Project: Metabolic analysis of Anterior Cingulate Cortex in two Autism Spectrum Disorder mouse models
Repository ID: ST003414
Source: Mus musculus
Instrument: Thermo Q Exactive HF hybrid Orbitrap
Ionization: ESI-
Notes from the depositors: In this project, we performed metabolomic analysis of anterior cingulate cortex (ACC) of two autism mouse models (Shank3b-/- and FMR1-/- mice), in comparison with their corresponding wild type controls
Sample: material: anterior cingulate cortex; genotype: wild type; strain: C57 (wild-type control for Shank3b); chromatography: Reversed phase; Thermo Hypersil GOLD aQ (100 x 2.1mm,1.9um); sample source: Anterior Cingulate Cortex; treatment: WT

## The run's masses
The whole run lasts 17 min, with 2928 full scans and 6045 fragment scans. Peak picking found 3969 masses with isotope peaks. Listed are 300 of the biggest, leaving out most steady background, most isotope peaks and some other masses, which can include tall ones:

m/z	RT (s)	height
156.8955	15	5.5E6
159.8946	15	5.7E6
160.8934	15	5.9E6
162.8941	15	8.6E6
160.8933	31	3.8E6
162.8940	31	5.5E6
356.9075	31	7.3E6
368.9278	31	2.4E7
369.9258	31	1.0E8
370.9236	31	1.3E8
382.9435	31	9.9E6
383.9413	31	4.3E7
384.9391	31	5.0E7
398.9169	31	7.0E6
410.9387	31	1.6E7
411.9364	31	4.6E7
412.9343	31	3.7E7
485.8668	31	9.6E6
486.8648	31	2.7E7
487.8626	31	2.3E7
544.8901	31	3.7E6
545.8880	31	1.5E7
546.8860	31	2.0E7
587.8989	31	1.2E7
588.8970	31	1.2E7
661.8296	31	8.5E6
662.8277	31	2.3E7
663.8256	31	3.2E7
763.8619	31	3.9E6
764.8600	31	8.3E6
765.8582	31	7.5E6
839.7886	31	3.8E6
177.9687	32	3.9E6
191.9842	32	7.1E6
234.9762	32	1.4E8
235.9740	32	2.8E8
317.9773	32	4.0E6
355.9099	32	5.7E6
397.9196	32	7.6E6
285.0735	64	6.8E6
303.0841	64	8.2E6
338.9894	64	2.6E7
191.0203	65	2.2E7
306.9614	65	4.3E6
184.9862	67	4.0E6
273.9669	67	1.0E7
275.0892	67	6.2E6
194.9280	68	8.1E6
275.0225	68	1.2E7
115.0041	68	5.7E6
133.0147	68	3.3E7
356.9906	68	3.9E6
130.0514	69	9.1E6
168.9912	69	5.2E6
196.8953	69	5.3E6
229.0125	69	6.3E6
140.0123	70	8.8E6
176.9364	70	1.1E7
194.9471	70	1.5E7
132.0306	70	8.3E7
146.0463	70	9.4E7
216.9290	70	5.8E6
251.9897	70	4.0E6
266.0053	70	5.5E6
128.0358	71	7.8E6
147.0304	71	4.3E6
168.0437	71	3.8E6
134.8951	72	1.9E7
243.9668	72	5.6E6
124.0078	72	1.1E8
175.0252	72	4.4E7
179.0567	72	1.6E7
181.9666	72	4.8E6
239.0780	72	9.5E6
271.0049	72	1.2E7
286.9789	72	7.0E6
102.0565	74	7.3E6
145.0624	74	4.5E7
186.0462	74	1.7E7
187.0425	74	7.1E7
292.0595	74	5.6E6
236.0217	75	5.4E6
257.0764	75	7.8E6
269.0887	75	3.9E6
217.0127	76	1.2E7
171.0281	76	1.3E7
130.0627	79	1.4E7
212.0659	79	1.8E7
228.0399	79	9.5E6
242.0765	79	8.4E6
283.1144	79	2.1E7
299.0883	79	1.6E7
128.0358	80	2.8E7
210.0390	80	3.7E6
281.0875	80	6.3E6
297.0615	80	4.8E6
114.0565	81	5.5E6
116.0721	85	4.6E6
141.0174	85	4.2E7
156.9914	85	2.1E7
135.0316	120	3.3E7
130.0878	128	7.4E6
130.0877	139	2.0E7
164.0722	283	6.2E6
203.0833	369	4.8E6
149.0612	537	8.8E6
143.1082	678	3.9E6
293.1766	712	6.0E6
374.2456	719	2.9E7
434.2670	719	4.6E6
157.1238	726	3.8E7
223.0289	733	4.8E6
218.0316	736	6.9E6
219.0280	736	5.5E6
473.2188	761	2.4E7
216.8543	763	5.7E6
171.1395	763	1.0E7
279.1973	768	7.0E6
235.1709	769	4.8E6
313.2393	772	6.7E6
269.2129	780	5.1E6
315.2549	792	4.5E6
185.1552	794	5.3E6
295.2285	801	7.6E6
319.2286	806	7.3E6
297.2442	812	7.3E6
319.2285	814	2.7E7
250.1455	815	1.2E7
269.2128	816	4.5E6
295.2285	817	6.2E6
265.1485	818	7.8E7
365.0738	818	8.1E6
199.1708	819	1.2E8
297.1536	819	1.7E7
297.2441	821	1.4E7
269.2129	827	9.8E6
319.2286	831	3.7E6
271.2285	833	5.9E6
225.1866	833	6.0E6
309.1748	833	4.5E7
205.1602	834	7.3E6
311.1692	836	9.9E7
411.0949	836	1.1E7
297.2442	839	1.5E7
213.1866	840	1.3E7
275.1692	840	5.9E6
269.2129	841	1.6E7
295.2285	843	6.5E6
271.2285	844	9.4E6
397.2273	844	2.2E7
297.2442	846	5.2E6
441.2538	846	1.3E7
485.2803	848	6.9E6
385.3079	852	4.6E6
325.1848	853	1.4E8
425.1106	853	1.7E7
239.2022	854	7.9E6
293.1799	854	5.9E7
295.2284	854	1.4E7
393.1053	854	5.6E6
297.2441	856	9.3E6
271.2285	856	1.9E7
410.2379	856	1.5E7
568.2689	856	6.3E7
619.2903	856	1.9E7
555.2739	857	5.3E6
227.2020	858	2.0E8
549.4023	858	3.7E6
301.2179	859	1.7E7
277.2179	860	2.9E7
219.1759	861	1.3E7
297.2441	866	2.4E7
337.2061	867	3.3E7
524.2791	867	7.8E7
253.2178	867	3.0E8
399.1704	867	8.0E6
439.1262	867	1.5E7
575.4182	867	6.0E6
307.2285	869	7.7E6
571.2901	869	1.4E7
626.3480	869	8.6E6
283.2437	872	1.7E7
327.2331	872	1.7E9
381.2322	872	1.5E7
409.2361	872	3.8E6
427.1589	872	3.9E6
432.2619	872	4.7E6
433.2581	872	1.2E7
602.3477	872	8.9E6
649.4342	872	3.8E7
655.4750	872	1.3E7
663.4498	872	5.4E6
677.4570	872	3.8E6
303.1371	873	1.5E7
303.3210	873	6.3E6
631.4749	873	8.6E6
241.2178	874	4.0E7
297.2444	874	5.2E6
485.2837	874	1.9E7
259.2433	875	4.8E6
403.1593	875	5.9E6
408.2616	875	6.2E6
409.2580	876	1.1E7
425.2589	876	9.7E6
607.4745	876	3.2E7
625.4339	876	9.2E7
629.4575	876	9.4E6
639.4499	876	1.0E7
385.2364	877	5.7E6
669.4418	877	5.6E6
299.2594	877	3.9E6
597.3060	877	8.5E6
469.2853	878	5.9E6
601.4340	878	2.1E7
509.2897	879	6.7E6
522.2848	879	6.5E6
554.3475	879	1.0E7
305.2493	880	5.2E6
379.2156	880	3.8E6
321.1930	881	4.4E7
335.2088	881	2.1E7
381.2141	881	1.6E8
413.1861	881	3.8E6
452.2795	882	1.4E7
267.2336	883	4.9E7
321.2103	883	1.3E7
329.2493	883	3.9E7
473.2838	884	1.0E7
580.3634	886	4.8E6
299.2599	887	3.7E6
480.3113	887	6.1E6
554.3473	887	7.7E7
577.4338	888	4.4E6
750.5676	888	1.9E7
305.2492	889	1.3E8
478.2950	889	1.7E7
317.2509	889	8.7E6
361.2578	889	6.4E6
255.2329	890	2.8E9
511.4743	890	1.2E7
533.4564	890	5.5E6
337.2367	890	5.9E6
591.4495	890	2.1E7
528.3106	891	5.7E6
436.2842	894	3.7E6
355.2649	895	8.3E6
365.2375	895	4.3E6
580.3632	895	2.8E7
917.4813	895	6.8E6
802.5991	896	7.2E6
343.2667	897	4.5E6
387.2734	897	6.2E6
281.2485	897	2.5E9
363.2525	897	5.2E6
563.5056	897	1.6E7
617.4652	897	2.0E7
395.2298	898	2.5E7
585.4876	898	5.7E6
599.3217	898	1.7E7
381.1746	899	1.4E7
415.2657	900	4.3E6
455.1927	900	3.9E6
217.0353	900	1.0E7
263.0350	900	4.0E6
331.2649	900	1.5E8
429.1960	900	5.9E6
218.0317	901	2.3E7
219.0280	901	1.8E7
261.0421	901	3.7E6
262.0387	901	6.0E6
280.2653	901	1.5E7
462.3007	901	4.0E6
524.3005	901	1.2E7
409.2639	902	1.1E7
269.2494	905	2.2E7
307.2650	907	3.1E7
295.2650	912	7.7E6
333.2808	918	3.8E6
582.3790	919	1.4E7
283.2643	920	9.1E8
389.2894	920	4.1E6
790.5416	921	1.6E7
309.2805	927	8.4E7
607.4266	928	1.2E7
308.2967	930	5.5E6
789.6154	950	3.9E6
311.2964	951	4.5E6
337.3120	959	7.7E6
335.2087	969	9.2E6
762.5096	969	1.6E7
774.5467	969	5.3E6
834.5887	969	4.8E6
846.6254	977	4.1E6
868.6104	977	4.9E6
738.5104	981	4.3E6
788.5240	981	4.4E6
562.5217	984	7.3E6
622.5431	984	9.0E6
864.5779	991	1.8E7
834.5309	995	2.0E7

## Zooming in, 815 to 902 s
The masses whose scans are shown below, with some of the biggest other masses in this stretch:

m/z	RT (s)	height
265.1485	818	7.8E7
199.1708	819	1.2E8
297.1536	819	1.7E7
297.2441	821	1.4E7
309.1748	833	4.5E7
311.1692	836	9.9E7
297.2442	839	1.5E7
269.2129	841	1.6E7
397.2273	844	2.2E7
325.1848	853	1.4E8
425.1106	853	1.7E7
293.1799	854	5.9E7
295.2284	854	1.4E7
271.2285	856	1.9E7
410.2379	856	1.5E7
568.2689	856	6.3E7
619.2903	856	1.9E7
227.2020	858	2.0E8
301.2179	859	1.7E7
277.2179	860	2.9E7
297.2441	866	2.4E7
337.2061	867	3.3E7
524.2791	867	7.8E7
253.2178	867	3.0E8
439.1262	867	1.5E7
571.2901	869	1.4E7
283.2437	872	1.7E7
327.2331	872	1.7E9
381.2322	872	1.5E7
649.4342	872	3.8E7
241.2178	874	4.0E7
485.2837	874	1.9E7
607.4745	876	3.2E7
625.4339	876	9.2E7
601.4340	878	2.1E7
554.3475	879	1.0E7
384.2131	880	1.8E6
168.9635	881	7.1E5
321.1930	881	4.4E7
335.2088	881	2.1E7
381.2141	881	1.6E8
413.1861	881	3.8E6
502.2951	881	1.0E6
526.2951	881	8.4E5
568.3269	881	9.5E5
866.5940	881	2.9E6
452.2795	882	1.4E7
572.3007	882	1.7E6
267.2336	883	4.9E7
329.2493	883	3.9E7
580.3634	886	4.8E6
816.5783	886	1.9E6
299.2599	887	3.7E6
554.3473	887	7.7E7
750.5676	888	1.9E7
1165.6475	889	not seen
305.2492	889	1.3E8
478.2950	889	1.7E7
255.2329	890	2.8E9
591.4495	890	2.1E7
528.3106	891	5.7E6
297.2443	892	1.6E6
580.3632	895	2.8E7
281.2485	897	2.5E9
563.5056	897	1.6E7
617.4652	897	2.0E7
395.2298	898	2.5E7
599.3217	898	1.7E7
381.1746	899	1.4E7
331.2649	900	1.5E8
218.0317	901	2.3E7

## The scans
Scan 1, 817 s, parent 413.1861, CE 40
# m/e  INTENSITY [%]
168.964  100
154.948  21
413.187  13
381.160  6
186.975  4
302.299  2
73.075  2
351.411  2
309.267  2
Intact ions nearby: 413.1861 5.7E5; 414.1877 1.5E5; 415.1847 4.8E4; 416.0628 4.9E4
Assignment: Candidate ion formulas, none certain: C17H33O9S- 0.14.

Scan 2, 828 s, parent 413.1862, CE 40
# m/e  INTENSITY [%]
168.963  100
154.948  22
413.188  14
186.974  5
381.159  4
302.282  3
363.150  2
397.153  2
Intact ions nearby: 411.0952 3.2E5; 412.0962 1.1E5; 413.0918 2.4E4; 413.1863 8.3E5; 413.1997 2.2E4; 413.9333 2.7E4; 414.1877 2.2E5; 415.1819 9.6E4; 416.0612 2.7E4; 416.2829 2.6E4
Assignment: Candidate ion formulas, none certain: C17H33O9S- 0.39.

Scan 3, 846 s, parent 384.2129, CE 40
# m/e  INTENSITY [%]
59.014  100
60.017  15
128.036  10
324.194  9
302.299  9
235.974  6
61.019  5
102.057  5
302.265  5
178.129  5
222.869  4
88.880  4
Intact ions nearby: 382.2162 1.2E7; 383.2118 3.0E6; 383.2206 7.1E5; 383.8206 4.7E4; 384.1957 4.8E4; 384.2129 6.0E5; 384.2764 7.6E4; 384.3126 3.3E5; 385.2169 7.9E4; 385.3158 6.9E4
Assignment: Unknown.

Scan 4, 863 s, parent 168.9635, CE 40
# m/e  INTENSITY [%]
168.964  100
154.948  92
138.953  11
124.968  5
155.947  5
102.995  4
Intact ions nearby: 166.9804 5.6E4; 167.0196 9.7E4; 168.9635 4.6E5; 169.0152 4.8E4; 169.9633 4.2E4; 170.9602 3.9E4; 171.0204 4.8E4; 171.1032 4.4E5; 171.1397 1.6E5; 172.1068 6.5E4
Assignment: Formula only (level 4): ion C5H4Cl2FO-; adduct uncertain.
Peak formulas, by exact mass: 138.953 = C4H2Cl2F- (CH2O lost) | 154.948 = C4H2Cl2FO- (CH2 lost) | 168.964 = C5H4Cl2FO- precursor

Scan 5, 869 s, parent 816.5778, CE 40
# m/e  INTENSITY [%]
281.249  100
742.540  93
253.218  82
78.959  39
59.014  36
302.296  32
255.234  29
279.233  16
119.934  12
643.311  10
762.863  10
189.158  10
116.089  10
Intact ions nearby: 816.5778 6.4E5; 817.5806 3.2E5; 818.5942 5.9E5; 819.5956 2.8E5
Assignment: Level 3: PC 16:1_18:1 | C42H80NO8P | [M+CH3COO]-.
Peak formulas, by exact mass: 59.014 = C2H3O2- | 78.959 = O3P- | 253.218 = C16H29O2- | 255.234 = C16H31O2- | 279.233 = C18H31O2- | 281.249 = C18H33O2- | 742.540 = C41H77NO8P- (C3H6O2 lost)

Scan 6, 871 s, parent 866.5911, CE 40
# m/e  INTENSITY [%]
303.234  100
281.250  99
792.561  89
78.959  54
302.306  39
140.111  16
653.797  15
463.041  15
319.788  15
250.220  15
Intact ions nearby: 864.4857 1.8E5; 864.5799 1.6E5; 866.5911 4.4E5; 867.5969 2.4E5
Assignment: The fragments point to phosphatidylcholine: PC 18:1_20:4, C46H82NO8P, [M+CH3COO]-.
Peak formulas, by exact mass: 78.959 = O3P- | 281.250 = C18H33O2- | 303.234 = C20H31O2-

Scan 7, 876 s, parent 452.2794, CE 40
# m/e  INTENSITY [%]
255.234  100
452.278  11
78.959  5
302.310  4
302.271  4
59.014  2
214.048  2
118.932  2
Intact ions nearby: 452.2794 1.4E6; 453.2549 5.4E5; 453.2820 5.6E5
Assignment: Fragments are those of a lysophosphatidylethanolamine. Mass fits LPE 16:0, C21H44NO7P, as [M-H]-.
Peak formulas, by exact mass: 78.959 = O3P- | 255.234 = C16H31O2- | 452.278 = C21H43NO7P- precursor

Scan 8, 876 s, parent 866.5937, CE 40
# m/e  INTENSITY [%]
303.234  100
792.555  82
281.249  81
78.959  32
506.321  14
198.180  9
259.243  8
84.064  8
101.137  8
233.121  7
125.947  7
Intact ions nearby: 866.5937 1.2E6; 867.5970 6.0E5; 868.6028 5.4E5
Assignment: PC 18:1_20:4, C46H82NO8P, [M+CH3COO]-; phosphatidylcholine by its class-specific fragments. Chain lengths come from the fragments; sn-positions and double-bond positions are open.
Peak formulas, by exact mass: 78.959 = O3P- | 259.243 = C19H31- | 281.249 = C18H33O2- | 303.234 = C20H31O2- | 792.555 = C45H79NO8P- (C3H6O2 lost)

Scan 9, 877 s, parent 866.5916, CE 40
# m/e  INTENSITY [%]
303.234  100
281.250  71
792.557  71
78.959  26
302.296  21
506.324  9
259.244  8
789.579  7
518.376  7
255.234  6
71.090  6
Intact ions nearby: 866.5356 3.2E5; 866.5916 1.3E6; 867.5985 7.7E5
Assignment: PC 18:1_20:4, C46H82NO8P, [M+CH3COO]-; phosphatidylcholine by its class-specific fragments.
Peak formulas, by exact mass: 78.959 = O3P- | 255.234 = C16H31O2- | 259.244 = C19H31- | 281.250 = C18H33O2- | 303.234 = C20H31O2- | 792.557 = C45H79NO8P- (C3H6O2 lost)

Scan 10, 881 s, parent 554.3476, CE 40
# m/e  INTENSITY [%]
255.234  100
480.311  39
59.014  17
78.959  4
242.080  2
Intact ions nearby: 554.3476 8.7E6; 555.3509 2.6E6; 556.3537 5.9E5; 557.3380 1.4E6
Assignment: The ion is C26H53NO9P-.
Peak formulas, by exact mass: 59.014 = C2H3O2- | 78.959 = O3P- | 255.234 = C16H31O2- | 480.311 = C23H47NO7P- (C3H6O2 lost)

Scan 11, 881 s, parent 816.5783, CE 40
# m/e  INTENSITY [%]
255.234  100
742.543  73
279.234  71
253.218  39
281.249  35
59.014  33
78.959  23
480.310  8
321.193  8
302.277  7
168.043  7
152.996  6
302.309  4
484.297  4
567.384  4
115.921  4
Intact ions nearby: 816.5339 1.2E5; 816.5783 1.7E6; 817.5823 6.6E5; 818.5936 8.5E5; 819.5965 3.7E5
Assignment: Fragments are those of a phosphatidylcholine. Mass fits PC 34:2, C42H80NO8P, as [M+CH3COO]-.
Peak formulas, by exact mass: 59.014 = C2H3O2- | 78.959 = O3P- | 152.996 = C3H6O5P- | 168.043 = C4H11NO4P- | 253.218 = C16H29O2- | 255.234 = C16H31O2- | 279.234 = C18H31O2- | 281.249 = C18H33O2- | 321.193 = C15H29O7- | 480.310 = C23H47NO7P- | 742.543 = C41H77NO8P- (C3H6O2 lost)

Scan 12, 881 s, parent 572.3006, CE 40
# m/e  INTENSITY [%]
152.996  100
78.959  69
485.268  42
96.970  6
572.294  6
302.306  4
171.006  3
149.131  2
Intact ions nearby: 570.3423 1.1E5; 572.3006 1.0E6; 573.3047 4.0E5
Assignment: The ion is C28H47NO9P-. Likely class: Glycerophospholipids.
Peak formulas, by exact mass: 78.959 = O3P- | 96.970 = H2O4P- | 152.996 = C3H6O5P- | 485.268 = C25H42O7P- (C3H5NO2 lost) | 572.294 = C28H47NO9P- precursor

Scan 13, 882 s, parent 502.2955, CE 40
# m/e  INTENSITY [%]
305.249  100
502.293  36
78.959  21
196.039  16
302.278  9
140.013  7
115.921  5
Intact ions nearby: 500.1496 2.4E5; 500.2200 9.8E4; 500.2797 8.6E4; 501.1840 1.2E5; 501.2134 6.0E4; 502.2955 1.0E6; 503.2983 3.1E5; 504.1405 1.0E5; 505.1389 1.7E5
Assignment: lysophosphatidylethanolamine; LPE 20:3; C25H46NO7P; [M-H]-.
Peak formulas, by exact mass: 78.959 = O3P- | 140.013 = C2H7NO4P- | 196.039 = C5H11NO5P- | 305.249 = C20H33O2- | 502.293 = C25H45NO7P- precursor

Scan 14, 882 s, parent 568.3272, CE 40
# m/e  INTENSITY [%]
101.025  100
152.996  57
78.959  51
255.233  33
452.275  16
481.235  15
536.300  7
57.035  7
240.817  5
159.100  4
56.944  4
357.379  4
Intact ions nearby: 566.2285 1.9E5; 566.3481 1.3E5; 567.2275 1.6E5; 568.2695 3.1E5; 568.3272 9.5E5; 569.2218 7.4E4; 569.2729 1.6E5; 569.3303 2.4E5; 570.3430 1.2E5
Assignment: Unassigned.

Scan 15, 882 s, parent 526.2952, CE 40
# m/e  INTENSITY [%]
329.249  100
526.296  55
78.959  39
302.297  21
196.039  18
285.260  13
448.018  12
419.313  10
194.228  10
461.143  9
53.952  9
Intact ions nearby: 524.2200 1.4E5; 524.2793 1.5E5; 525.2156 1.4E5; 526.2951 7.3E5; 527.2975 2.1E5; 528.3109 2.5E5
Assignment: lysophosphatidylethanolamine; LPE 22:5; C27H46NO7P; [M-H]-.
Peak formulas, by exact mass: 78.959 = O3P- | 196.039 = C5H11NO5P- | 285.260 = C21H33- | 329.249 = C22H33O2- | 526.296 = C27H45NO7P- precursor

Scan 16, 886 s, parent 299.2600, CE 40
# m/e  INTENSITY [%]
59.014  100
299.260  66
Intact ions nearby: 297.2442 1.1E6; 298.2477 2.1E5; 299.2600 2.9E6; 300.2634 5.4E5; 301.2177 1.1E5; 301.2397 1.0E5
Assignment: The ion is C18H35O3-.
Peak formulas, by exact mass: 59.014 = C2H3O2- | 299.260 = C18H35O3- precursor

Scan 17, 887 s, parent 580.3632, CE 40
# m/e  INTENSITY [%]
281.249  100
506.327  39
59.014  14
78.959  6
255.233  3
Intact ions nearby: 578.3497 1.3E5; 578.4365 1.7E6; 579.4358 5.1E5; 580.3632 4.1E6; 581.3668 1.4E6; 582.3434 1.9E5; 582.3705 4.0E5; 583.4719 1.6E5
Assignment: The ion is C28H55NO9P-.
Peak formulas, by exact mass: 59.014 = C2H3O2- | 78.959 = O3P- | 281.249 = C18H33O2- | 506.327 = C25H49NO7P- (C3H6O2 lost)

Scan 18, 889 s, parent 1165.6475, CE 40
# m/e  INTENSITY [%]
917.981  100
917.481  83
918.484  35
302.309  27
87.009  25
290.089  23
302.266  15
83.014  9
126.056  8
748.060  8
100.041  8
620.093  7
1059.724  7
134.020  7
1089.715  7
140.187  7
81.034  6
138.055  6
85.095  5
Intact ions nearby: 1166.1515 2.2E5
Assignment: Not annotated.

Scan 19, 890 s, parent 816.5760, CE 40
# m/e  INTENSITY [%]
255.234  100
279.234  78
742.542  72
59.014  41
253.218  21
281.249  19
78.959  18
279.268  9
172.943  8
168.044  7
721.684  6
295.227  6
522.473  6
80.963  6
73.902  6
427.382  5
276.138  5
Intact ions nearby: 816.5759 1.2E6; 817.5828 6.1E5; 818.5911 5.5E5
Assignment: Level 3: PC 16:0_18:2 | C42H80NO8P | [M+CH3COO]-.
Peak formulas, by exact mass: 59.014 = C2H3O2- | 78.959 = O3P- | 168.044 = C4H11NO4P- | 253.218 = C16H29O2- | 255.234 = C16H31O2- | 276.138 = C12H23NO4P- | 279.234 = C18H31O2- | 281.249 = C18H33O2- | 742.542 = C41H77NO8P- (C3H6O2 lost)

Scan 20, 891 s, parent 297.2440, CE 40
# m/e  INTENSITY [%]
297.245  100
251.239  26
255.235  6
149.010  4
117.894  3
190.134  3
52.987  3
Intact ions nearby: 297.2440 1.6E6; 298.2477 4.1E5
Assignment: The ion is C18H33O3-. Likely class: Fatty Acyls.
Peak formulas, by exact mass: 251.239 = C17H31O- (CH2O2 lost) | 297.245 = C18H33O3- precursor

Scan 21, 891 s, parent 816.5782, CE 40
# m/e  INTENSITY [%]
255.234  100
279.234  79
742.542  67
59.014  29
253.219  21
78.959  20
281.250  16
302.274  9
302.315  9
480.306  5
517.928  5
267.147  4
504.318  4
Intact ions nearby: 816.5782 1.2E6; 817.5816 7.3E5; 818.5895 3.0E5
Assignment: Fragments are those of a phosphatidylcholine. Mass fits PC 16:0_18:2, C42H80NO8P, as [M+CH3COO]-.
Peak formulas, by exact mass: 59.014 = C2H3O2- | 78.959 = O3P- | 255.234 = C16H31O2- | 279.234 = C18H31O2- | 281.250 = C18H33O2- | 742.542 = C41H77NO8P- (C3H6O2 lost)

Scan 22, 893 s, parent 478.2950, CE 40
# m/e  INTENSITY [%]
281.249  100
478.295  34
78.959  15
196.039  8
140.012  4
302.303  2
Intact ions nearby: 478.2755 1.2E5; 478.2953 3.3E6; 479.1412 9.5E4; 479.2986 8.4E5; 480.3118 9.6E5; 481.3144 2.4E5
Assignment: LPE 18:1, C23H46NO7P, [M-H]-; lysophosphatidylethanolamine by its class-specific fragments.
Peak formulas, by exact mass: 78.959 = O3P- | 196.039 = C5H11NO5P- | 281.249 = C18H33O2- | 478.295 = C23H45NO7P- precursor

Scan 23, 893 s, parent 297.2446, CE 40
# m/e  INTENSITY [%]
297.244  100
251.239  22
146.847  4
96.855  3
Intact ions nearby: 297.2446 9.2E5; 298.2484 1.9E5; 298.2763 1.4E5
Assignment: The ion is C18H33O3-.
Peak formulas, by exact mass: 251.239 = C17H31O- (CH2O2 lost) | 297.244 = C18H33O3- precursor

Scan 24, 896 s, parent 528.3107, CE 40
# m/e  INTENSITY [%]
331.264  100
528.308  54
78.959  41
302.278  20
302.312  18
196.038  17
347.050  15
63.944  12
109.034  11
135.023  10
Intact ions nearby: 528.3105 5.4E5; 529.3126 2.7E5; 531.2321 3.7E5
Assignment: Fragments are those of a lysophosphatidylethanolamine. Mass fits LPE 22:4, C27H48NO7P, as [M-H]-.
Peak formulas, by exact mass: 78.959 = O3P- | 196.038 = C5H11NO5P- | 528.308 = C27H47NO7P- precursor

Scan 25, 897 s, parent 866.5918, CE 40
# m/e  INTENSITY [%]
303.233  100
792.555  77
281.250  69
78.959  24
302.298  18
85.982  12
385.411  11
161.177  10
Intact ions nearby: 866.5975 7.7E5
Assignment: phosphatidylcholine; PC 18:1_20:4; C46H82NO8P; [M+CH3COO]-.
Peak formulas, by exact mass: 78.959 = O3P- | 281.250 = C18H33O2- | 303.233 = C20H31O2- | 792.555 = C45H79NO8P- (C3H6O2 lost)

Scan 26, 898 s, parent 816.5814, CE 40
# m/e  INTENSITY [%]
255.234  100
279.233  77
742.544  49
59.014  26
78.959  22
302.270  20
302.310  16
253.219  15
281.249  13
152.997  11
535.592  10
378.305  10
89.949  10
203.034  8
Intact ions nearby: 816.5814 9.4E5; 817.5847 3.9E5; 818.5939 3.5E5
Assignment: [M+CH3COO]- of PC 16:0_18:2, C42H80NO8P (rule-based lipid annotation).
Peak formulas, by exact mass: 59.014 = C2H3O2- | 78.959 = O3P- | 152.997 = C3H6O5P- | 255.234 = C16H31O2- | 279.233 = C18H31O2- | 281.249 = C18H33O2- | 302.270 = C17H36NO3- | 742.544 = C41H77NO8P- (C3H6O2 lost)

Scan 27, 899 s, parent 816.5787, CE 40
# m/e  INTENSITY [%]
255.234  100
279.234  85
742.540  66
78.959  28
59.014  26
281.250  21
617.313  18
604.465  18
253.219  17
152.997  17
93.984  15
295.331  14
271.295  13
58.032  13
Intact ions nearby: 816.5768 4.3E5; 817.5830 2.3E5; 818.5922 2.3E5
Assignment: The fragments point to phosphatidylcholine: PC 16:0_18:2, C42H80NO8P, [M+CH3COO]-.
Peak formulas, by exact mass: 59.014 = C2H3O2- | 78.959 = O3P- | 152.997 = C3H6O5P- | 253.219 = C16H29O2- | 255.234 = C16H31O2- | 279.234 = C18H31O2- | 281.250 = C18H33O2- | 604.465 = C37H65O4P-• | 742.540 = C41H77NO8P- (C3H6O2 lost)

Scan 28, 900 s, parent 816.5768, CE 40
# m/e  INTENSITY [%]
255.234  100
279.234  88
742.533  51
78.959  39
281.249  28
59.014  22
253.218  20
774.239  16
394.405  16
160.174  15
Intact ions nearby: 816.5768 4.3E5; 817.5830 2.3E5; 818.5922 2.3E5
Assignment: Likely formula C42H80NO8P ([M+CH3COO]-, ion C44H83NO10P-).
Peak formulas, by exact mass: 59.014 = C2H3O2- | 78.959 = O3P- | 253.218 = C16H29O2- | 255.234 = C16H31O2- | 279.234 = C18H31O2- | 281.249 = C18H33O2-

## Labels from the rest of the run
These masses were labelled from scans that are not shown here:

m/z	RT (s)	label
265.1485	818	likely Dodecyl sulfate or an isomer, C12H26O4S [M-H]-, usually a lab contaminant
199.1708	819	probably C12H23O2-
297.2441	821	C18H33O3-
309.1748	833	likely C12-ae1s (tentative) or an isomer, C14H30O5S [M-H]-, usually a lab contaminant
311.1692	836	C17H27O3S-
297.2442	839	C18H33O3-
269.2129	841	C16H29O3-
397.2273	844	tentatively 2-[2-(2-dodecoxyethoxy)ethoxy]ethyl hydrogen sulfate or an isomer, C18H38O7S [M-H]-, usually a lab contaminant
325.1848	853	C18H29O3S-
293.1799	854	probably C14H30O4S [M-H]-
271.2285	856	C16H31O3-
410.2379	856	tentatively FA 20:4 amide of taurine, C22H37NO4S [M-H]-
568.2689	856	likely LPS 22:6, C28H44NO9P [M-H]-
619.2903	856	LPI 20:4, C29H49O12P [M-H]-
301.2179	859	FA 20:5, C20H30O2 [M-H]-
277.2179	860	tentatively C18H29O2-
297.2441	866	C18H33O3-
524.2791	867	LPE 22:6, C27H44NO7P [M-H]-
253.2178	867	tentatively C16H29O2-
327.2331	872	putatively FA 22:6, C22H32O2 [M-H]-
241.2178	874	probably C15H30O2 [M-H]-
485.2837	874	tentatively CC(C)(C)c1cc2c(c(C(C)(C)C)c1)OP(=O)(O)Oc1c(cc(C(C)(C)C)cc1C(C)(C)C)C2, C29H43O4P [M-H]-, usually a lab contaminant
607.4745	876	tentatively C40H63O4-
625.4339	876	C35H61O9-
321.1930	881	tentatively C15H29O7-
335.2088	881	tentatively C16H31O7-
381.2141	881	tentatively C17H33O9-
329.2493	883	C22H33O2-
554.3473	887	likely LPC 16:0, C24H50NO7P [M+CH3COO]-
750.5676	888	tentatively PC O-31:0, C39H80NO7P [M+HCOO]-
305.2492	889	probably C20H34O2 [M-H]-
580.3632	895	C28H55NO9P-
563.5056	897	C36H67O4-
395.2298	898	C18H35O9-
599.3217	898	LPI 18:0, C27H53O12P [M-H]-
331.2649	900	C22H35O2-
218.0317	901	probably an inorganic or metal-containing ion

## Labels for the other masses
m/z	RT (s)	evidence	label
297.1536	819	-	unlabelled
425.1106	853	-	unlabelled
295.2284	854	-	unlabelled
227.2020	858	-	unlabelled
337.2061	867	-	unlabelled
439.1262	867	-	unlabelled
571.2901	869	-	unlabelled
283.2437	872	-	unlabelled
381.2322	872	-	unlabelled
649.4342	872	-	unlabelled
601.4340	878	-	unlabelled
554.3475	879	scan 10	C26H53NO9P-
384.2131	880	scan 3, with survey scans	probably an isotope peak of 381.2141
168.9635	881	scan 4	C5H4Cl2FO-
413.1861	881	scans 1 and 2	unlabelled
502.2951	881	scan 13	LPE 20:3, C25H46NO7P [M-H]-
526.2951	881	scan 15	LPE 22:5, C27H46NO7P [M-H]-
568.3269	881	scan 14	unlabelled
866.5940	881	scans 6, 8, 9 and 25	PC 18:1_20:4, C46H82NO8P [M+CH3COO]-
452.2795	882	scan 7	LPE 16:0, C21H44NO7P [M-H]-
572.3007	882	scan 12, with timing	probably [M+HCOO]- of the molecule that gives 526.2951 (LPE 22:5)
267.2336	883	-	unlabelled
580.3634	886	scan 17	C28H55NO9P-
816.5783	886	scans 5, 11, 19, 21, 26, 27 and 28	PC 16:1_18:1, C42H80NO8P [M+CH3COO]-
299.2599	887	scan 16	C18H35O3-
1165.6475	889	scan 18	unlabelled
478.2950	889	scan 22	LPE 18:1, C23H46NO7P [M-H]-
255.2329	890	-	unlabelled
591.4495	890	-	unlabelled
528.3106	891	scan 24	LPE 22:4, C27H48NO7P [M-H]-
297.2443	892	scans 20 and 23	C18H33O3-
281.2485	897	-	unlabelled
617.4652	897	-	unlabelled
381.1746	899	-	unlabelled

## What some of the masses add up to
- At 881 s, 2 masses probably come from one molecule, LPE 22:5 (C27H46NO7P): 526.2951 [M-H]- and 572.3007 [M+HCOO]-.